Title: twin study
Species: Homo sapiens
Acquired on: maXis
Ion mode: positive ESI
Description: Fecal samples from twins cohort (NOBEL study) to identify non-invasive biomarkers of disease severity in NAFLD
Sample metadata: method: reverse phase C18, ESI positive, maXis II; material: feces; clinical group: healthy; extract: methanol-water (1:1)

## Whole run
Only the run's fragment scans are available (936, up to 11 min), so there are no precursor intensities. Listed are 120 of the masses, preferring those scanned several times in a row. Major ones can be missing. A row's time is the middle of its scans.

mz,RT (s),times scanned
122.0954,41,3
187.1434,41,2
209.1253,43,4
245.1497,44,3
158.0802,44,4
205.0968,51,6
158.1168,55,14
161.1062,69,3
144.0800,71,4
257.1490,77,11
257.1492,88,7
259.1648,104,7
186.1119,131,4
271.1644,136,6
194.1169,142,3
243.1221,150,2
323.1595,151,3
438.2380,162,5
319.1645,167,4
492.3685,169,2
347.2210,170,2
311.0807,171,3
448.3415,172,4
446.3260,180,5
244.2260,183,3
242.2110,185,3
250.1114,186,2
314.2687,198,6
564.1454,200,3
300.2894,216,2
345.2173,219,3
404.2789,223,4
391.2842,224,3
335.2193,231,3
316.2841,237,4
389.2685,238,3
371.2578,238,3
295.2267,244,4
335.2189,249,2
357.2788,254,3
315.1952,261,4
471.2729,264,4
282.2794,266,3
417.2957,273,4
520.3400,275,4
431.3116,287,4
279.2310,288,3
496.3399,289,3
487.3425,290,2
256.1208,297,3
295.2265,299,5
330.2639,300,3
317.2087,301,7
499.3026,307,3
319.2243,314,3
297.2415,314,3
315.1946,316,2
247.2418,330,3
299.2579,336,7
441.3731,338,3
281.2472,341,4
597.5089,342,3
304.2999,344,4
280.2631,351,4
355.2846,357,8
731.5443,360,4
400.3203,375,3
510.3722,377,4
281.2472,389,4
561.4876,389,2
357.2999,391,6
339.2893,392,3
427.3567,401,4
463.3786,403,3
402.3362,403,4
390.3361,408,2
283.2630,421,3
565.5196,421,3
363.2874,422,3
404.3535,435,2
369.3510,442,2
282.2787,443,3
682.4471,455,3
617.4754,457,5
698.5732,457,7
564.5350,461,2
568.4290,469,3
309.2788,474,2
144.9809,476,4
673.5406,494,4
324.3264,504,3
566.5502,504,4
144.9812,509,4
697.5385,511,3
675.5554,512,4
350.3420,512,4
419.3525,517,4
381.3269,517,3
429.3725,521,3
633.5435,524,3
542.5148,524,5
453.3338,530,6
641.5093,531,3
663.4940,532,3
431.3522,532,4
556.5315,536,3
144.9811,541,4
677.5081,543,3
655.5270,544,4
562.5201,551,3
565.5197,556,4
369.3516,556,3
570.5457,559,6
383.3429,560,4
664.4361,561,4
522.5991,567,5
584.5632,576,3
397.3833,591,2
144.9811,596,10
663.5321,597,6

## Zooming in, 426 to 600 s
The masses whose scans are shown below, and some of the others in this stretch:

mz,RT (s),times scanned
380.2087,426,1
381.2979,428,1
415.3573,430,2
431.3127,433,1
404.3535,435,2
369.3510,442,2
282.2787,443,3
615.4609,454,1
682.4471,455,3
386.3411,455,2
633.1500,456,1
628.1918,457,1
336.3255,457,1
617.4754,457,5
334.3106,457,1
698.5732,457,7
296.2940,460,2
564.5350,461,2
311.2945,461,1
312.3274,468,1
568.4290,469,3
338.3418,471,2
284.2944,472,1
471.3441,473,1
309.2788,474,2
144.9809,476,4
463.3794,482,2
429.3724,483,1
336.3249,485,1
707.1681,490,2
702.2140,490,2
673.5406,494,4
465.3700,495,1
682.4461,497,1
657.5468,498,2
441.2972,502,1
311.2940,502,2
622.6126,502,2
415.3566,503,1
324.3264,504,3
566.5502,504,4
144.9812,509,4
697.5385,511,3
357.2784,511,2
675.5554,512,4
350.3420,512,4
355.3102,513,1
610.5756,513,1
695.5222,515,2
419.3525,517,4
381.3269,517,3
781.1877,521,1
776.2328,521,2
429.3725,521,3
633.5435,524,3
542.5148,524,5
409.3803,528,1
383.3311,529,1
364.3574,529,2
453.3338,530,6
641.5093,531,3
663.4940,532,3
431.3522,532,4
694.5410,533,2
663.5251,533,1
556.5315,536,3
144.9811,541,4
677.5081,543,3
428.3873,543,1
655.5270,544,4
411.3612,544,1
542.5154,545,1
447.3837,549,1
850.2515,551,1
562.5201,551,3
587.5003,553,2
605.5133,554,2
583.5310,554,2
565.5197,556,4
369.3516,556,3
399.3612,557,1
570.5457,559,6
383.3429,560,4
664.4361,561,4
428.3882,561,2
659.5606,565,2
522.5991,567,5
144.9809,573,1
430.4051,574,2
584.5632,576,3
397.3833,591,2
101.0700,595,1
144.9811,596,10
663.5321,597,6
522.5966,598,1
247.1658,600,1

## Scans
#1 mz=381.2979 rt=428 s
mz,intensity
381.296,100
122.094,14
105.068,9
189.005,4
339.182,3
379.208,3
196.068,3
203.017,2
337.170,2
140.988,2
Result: Composition C21H42NaO4+; not identified further. This ion alone may not settle the call.

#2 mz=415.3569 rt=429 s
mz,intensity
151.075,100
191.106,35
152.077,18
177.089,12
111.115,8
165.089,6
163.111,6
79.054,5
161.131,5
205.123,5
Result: Best ion formula, uncertain: C28H47O2+. This scan alone may not settle the call. (p = 0.81).
Candidates for C28H46O2 [M+H]+, with the chance of each: dehydro-gamma-tocopherol, Cc1c(O)cc2c(c1C)OC(C)(CCCC(C)CCCC(C)CCCC(C)C)C=C2, p=0.10 | CC(=CCCC1(C)CCc2cc(O)c(C)c(C)c2O1)CCCC(C)CCCC(C)C, p=0.06 | CC(C)=CCCC(C)CCCC(C)CCCC1(C)CCc2cc(O)c(C)c(C)c2O1, p=0.06 | CC(=CCCC(C)CCCC1(C)CCc2c(C)c(O)cc(C)c2O1)CCCC(C)C, p=0.04 | CC(=CCCC(C)CCCC1(C)CCc2cc(O)c(C)c(C)c2O1)CCCC(C)C, p=0.04 | something else, p=0.70
Peaks: 79.054 C6H7+ | 151.075 C9H11O2+ | 161.131 C12H17+ | 163.111 C11H15O+ | 191.106 C12H15O2+

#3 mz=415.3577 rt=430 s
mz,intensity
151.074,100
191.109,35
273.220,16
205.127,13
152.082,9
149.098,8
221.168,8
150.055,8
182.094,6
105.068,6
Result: Best ion formula, uncertain: C28H47O2+. (p = 0.59).
Candidates for C28H46O2 [M+H]+, with the chance of each: CC(C)=CCCC(C)CCCC(C)CCCC1(C)CCc2cc(O)c(C)c(C)c2O1, p=0.09 | CC(=CCCC1(C)CCc2cc(O)c(C)c(C)c2O1)CCCC(C)CCCC(C)C, p=0.09 | CC(=CCCC(C)CCCC1(C)CCc2cc(O)c(C)c(C)c2O1)CCCC(C)C, p=0.06 | CC(=CCCC1(C)CCc2c(C)c(O)cc(C)c2O1)CCCC(C)CCCC(C)C, p=0.06 | CC(=CCCC(C)CCCC1(C)CCc2c(C)c(O)cc(C)c2O1)CCCC(C)C, p=0.05 | something else, p=0.65
Peaks: 151.074 C9H11O2+ | 273.220 C19H29O+

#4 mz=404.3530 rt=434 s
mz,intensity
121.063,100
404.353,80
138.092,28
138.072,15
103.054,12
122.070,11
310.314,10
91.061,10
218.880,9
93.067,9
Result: Best ion formula, uncertain: C26H46NO2+. Some main peaks are unassigned, so the spectrum may be mixed.

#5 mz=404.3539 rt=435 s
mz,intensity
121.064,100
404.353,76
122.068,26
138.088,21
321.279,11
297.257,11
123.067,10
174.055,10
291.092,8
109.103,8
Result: No formula scored well. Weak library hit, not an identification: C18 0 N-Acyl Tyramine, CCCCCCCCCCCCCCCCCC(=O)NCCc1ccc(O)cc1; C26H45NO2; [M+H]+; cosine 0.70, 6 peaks.

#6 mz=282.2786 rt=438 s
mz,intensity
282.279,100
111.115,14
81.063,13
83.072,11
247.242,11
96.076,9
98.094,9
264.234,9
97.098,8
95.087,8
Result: Best ion formula, uncertain: C18H36NO+.

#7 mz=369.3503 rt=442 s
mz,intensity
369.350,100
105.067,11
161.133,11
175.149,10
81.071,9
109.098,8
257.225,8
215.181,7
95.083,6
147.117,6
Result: Best ion formula, uncertain: C27H45+.

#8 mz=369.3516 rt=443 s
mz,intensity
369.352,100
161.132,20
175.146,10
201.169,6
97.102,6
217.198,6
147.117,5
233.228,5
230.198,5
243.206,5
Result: [M+H-H2O]+ of C27H46O; a weak lead is Cholesterol, CC(C)CCCC(C)C1CCC2C3CC=C4CC(O)CCC4(C)C3CCC12C or something close to it.

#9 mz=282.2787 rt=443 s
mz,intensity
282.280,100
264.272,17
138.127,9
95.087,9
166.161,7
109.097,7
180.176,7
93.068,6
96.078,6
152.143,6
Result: Small ions: 152.143 C10H18N+, 138.127 C9H16N+. No formula scored well. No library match.

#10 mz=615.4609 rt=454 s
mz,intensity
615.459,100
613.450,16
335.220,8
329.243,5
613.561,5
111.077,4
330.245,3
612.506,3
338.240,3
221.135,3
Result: Best ion formula, uncertain: C38H63O6+. This scan alone may not settle the call.

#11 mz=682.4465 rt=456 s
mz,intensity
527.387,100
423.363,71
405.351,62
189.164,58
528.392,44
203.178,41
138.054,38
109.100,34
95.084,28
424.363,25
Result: [M+H]+ of C44H59NO5; a weak lead is 7-Epizucchini factor A, CC1(COC(=O)c2ccccc2)CCC2(C)CCC3(C)C4=C(CCC3(C)C2C1)C1(C)CCC(OC(=O)c2ccc(N)cc2)C(C)(C)C1CC4O or something close to it. (p = 0.51).
Candidates for C44H59NO5 [M+H]+, with the chance of each: 7-Epizucchini factor A, CC1(COC(=O)c2ccccc2)CCC2(C)CCC3(C)C4=C(CCC3(C)C2C1)C1(C)CCC(OC(=O)c2ccc(N)cc2)C(C)(C)C1CC4O, p=0.42 | something else, p=0.58
Peaks: 95.084 C7H11+ | 109.100 C8H13+ | 138.054 C7H8NO2+ | 203.178 C15H23+ | 405.351 C30H45+ | 527.387 C37H51O2+

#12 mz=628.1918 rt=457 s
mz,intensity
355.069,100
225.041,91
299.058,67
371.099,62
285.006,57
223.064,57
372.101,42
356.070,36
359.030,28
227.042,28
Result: Likely siloxane background ion. (p = 0.95)

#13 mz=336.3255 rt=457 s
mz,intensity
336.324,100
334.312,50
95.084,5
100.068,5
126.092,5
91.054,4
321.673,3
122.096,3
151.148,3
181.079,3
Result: Composition C22H42NO+; not identified further. This scan alone may not settle the call.

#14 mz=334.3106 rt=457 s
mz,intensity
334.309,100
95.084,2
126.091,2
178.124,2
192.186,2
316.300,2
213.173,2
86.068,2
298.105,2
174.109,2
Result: Composition C22H40NO+; not identified further.

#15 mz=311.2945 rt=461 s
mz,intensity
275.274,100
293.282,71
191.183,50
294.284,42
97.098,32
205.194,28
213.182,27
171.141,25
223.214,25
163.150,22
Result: Best ion formula, uncertain: C20H39O2+. Some main peaks are unassigned, so the spectrum may be mixed.

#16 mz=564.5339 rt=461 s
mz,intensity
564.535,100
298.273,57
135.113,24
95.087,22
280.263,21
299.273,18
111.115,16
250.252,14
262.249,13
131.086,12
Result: Best ion formula, uncertain: C36H70NO3+.

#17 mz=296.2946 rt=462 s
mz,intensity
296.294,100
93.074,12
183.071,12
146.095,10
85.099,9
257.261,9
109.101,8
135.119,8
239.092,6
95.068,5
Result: Best ion formula, uncertain: C19H38NO+.

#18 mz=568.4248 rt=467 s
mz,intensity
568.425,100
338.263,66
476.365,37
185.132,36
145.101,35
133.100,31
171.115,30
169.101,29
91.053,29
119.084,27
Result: Small ions: 169.101 C13H13+, 145.101 C11H13+, 133.100 C10H13+, 91.053 C7H7+. Commonly read as 91.053 (benzyl or tropylium), though other structures fit. No formula scored well. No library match.

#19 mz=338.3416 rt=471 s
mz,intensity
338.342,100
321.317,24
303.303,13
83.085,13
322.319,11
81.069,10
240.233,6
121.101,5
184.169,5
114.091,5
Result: Precursor loses H2O + NH3 to 303.303. Small ions: 121.101 C9H13+, 114.091 C6H12NO+, 83.085 C6H11+, 81.069 C6H9+. No formula scored well. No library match.

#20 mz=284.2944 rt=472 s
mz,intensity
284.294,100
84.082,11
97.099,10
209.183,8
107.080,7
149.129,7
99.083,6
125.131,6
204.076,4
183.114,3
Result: Composition C18H38NO+; not identified further.

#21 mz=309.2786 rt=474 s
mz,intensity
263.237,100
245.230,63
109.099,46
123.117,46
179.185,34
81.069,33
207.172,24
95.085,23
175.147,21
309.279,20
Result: Probably FA 18:2 ethyl ester, C20H36O2, as [M+H]+. Some main peaks are unassigned, so the spectrum may be mixed.

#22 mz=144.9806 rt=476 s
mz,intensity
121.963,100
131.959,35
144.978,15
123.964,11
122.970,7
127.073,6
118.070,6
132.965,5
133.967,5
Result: Likely inorganic or metal-containing ion. (p = 0.80)

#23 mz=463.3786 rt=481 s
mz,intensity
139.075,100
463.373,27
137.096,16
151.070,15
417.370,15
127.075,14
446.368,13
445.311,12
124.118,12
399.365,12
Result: Best ion formula, uncertain: C29H51O4+. (p = 0.83).
Peaks: 127.075 C7H11O2+ | 137.096 C9H13O+ | 139.075 C8H11O2+ | 417.370 C28H49O2+ | 463.373 C29H51O4+ (precursor)

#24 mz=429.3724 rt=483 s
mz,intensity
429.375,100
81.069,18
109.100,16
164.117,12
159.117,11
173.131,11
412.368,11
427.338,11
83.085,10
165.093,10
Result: Small ions: 173.131 C13H17+, 164.117 C9H14N3+, 159.117 C12H15+, 83.085 C6H11+, 81.069 C6H9+. No formula scored well. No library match.

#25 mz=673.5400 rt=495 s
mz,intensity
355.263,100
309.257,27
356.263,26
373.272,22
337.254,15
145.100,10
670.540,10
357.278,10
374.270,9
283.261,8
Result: [M+H]+ of C42H72O6; a weak lead is CCCCCCCCC=CCCCCCCCC(=O)OC1CCC2(C)C(C1)CC(O)C1C2CC(O)C2(C)C(C(C)CCC(=O)O)CCC12 or something close to it. This scan alone may not settle the call. (p = 0.69).
Peaks: 145.100 C11H13+ | 283.261 C18H35O2+ | 309.257 C23H33+ | 355.263 C24H35O2+ | 357.278 C24H37O2+ | 373.272 C24H37O3+

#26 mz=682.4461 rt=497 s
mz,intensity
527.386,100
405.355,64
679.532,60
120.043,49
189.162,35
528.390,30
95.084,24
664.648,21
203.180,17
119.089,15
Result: No formula scored well. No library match.

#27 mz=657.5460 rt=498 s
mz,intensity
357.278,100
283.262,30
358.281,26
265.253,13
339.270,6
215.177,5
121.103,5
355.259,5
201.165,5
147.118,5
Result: Ion C42H73O5+, likely [M+H]+ of C42H72O5; structure open. This scan alone may not settle the call. (p = 0.76).
Candidates for C42H72O5 [M+H]+, with the chance of each: CCCCCCCCC=CCCCCCCCC(=O)OC1CCC2(C)C(C1)CC(O)C1C2CCC2(C)C(C(C)CCC(=O)O)CCC12 (in silico), p=0.10 | CCCCCCCCC=CCCCCCCCC(=O)OC1CC2CC(O)CCC2(C)C2CCC3(C)C(C(C)CCC(=O)O)CCC3C12, p=0.03 | CCCCCCCCC=CCCCCCCCC(=O)OC1CCC2(C)C(CCC3C2CC(O)C2(C)C(C(C)CCC(=O)O)CCC32)C1, p=0.03 | something else, p=0.84
Peaks: 265.253 C18H33O+ | 283.262 C18H35O2+ | 357.278 C24H37O2+

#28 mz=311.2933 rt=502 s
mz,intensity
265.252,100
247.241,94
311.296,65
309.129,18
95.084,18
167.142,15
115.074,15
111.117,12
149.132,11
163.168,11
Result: Formula candidates: C20H39O2+ 0.72. If right, neutral C20H38O2, [M+H]+. Under C20H39O2+: assigned product ions: 265.252 C18H33O+, 247.241 C18H31+, 167.142 C11H19O+, 149.132 C11H17+, 115.074 C6H11O2+, 111.117 C8H15+, 95.084 C7H11+. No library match.

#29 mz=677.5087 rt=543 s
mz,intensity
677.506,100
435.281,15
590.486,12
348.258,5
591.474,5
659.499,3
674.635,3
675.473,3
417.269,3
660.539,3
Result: Composition C37H70N2NaO7+; not identified further. This scan alone may not settle the call.

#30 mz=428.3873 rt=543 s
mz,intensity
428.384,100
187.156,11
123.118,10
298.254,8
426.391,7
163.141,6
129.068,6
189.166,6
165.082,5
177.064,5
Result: Small ions: 129.068 C10H9+. No formula scored well. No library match.

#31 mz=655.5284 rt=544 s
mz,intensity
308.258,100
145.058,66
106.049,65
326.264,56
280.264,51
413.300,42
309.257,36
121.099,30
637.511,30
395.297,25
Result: Ion C37H71N2O7+, likely [M+H]+ of C37H70N2O7; structure open. (p = 0.95).
Peaks: 106.049 C3H8NO3+ | 280.264 C18H34NO+ | 308.258 C19H34NO2+ | 309.257 C23H33+ | 395.297 C20H43O7+ | 413.300 C22H41N2O5+ | 637.511 C37H69N2O6+

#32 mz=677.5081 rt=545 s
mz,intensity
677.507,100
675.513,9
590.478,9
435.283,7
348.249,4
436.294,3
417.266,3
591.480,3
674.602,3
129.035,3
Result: Elutes with scan 31, and together they fit one molecule, C37H70N2O7, as [M+H]+ there and [M+Na]+ here. That would make the ion C37H70N2NaO7+.

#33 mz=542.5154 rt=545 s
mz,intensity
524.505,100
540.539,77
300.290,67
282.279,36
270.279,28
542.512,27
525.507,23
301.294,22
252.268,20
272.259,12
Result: Composition C33H68NO4+; not identified further. This scan alone may not settle the call.

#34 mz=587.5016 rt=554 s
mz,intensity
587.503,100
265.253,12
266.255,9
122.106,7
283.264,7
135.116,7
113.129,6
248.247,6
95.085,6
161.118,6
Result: Small ions: 135.116 C10H15+, 95.085 C7H11+. No formula scored well. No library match.

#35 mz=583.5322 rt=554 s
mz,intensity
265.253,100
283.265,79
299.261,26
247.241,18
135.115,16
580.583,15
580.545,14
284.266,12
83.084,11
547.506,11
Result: Composition C36H71O5+; not identified further. This scan alone may not settle the call.

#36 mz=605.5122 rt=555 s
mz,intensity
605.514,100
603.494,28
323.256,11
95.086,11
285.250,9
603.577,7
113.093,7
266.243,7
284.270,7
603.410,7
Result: Small ions: 95.086 C7H11+. No formula scored well. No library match.

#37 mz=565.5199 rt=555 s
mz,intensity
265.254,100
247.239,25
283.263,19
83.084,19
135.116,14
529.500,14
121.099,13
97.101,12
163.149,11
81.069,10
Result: Composition C36H69O4+; not identified further. This scan alone may not settle the call.

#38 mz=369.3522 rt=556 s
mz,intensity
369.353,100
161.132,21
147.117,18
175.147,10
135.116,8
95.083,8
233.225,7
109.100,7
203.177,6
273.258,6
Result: Small ions: 161.132 C12H17+, 135.116 C10H15+, 109.100 C8H13+. No formula scored well. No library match.

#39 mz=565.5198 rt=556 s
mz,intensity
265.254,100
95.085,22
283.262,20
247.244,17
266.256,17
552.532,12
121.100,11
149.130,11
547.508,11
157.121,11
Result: Composition C36H69O4+; not identified further. This scan alone may not settle the call.

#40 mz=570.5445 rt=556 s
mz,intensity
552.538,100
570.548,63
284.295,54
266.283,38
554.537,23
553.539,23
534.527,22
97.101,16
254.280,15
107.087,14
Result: Small ions: 97.101 C7H13+. No formula scored well. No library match.

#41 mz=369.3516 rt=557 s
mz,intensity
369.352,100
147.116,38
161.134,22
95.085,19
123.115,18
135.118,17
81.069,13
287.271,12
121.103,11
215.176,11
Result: Small ions: 147.116 C11H15+, 95.085 C7H11+, 81.069 C6H9+. No formula scored well. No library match.

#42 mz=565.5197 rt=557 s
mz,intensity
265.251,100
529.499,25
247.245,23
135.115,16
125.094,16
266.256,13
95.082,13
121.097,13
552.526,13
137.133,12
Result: Composition C36H69O4+; not identified further. This scan alone may not settle the call. (p = 0.94).
Peaks: 135.115 C10H15+ | 265.251 C18H33O+

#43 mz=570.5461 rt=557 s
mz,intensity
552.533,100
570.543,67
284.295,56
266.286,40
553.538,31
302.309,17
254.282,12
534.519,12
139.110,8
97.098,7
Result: Composition C35H72NO4+; not identified further. This scan alone may not settle the call.

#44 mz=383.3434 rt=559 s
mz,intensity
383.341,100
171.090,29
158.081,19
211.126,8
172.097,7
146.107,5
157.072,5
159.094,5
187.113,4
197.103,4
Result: Best ion formula, uncertain: C26H43N2+. This scan alone may not settle the call.

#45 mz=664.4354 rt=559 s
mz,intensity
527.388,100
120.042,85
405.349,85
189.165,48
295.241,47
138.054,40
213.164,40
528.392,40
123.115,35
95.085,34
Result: Ion C44H58NO4+, likely [M+H]+ of C44H57NO4; structure open. (p = 0.87).
Candidates, with the chance of each: Zucchini factor B, CC1(COC(=O)c2ccccc2)CCC2(C)CCC3(C)C4=CCC5C(C)(CCC(OC(=O)c6ccc(N)cc6)C5(C)C)C4=CCC3(C)C2C1 as [M+H]+, p=0.50 | 7-Epizucchini factor A, CC1(COC(=O)c2ccccc2)CCC2(C)CCC3(C)C4=C(CCC3(C)C2C1)C1(C)CCC(OC(=O)c2ccc(N)cc2)C(C)(C)C1CC4O as [M+H-H2O]+, p=0.05 | something else, p=0.45
Peaks: 95.085 C7H11+ | 138.054 C7H8NO2+ | 295.241 C22H31+ | 405.349 C30H45+ | 527.388 C37H51O2+

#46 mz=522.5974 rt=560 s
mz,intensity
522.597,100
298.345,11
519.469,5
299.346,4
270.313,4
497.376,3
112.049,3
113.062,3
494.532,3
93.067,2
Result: Composition C36H76N+; not identified further.

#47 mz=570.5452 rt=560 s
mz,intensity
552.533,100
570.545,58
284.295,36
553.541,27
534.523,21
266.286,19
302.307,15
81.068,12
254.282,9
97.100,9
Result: Tentatively the lipid Cer 35:0;O3 (C35H71NO4, [M+H]+). (p = 0.50).
Peaks: 97.100 C7H13+ | 284.295 C18H38NO+ | 534.523 C35H68NO2+ | 552.533 C35H70NO3+ | 570.545 C35H72NO4+ (precursor)

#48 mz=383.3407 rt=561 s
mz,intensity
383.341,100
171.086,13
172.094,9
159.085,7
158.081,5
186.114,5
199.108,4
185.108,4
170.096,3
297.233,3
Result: Best ion formula, uncertain: C26H43N2+. This scan alone may not settle the call.

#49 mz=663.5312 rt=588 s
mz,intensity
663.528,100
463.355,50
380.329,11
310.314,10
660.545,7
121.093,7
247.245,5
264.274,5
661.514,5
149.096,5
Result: Best ion formula, uncertain: C42H72NaO4+.

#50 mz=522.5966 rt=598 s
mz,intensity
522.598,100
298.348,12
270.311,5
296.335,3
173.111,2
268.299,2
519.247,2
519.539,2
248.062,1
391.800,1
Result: Composition C36H76N+; not identified further.

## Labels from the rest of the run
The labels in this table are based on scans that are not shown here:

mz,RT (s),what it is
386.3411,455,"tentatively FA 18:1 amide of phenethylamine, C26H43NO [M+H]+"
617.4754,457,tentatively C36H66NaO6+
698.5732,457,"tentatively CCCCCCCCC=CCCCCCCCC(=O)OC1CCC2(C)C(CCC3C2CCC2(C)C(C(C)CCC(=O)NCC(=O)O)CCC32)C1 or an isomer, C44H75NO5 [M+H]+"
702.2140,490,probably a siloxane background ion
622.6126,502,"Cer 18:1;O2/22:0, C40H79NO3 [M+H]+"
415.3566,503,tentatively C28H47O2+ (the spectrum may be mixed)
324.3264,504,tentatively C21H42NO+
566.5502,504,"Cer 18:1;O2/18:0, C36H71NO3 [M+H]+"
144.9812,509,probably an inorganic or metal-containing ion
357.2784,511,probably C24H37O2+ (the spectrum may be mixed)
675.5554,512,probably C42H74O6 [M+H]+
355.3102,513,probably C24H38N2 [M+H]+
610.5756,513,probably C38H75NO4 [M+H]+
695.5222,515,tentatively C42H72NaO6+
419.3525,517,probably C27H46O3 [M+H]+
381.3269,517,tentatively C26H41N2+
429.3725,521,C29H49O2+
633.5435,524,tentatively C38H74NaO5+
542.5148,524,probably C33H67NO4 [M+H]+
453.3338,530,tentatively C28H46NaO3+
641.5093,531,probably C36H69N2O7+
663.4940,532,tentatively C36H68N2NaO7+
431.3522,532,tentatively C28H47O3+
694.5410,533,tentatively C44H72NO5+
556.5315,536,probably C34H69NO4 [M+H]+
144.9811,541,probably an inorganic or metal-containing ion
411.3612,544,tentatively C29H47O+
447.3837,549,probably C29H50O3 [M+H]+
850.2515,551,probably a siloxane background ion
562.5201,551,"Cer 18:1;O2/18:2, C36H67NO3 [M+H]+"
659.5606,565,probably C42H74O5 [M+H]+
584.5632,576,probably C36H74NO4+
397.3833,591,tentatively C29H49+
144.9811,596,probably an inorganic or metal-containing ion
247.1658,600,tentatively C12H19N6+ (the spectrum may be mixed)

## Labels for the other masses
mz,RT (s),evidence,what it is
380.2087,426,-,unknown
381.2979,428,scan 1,probably C21H42NaO4+
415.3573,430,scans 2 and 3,tentatively C28H47O2+
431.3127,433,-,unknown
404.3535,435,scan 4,tentatively C26H46NO2+ (the spectrum may be mixed)
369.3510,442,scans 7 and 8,"tentatively Cholesterol or an isomer, C27H46O [M+H-H2O]+"
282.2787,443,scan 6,tentatively C18H36NO+
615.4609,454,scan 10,tentatively C38H63O6+
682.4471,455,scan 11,"tentatively 7-Epizucchini factor A or an isomer, C44H59NO5 [M+H]+"
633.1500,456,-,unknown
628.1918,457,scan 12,probably a siloxane background ion
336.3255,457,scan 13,probably C22H42NO+
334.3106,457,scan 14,probably C22H40NO+
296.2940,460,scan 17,tentatively C19H38NO+
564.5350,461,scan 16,tentatively C36H70NO3+
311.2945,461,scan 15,tentatively C20H39O2+ (the spectrum may be mixed)
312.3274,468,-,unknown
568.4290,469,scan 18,unknown
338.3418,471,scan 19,unknown
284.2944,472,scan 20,probably C18H38NO+
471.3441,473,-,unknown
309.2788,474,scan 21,"likely FA 18:2 ethyl ester, C20H36O2 [M+H]+ (the spectrum may be mixed)"
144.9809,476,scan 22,probably an inorganic or metal-containing ion
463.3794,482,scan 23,tentatively C29H51O4+
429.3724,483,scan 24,unknown
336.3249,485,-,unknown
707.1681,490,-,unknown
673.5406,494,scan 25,"tentatively CCCCCCCCC=CCCCCCCCC(=O)OC1CCC2(C)C(C1)CC(O)C1C2CC(O)C2(C)C(C(C)CCC(=O)O)CCC12 or an isomer, C42H72O6 [M+H]+"
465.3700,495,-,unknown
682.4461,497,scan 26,unknown
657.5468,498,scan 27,probably C42H72O5 [M+H]+
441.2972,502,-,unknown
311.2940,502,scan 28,unknown
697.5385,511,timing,probably [M+Na]+ of the molecule that gives 675.5554 (C42H74O6)
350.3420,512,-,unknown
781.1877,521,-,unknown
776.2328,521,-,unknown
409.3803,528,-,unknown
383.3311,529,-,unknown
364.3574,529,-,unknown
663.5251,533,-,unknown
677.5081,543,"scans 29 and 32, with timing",probably [M+Na]+ of the molecule that gives 655.5270 (C37H70N2O7)
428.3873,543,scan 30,unknown
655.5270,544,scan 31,probably C37H70N2O7 [M+H]+
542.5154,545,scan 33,probably C33H68NO4+
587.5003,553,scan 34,unknown
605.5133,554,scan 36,unknown
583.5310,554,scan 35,probably C36H71O5+
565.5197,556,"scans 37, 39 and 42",probably C36H69O4+
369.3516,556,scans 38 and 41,unknown
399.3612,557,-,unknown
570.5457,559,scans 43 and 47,"tentatively Cer 35:0;O3, C35H71NO4 [M+H]+"
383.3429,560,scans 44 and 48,tentatively C26H43N2+
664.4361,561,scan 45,probably C44H57NO4 [M+H]+
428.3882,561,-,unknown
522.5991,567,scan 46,probably C36H76N+
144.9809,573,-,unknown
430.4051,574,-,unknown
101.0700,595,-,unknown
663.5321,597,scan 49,tentatively C42H72NaO4+
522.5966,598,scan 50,probably C36H76N+

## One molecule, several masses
- At 512 s, 2 masses probably come from one molecule, C42H74O6: 675.5554 [M+H]+ and 697.5385 [M+Na]+.
- At 544 s, 2 masses probably come from one molecule, C37H70N2O7: 655.5270 [M+H]+ and 677.5081 [M+Na]+.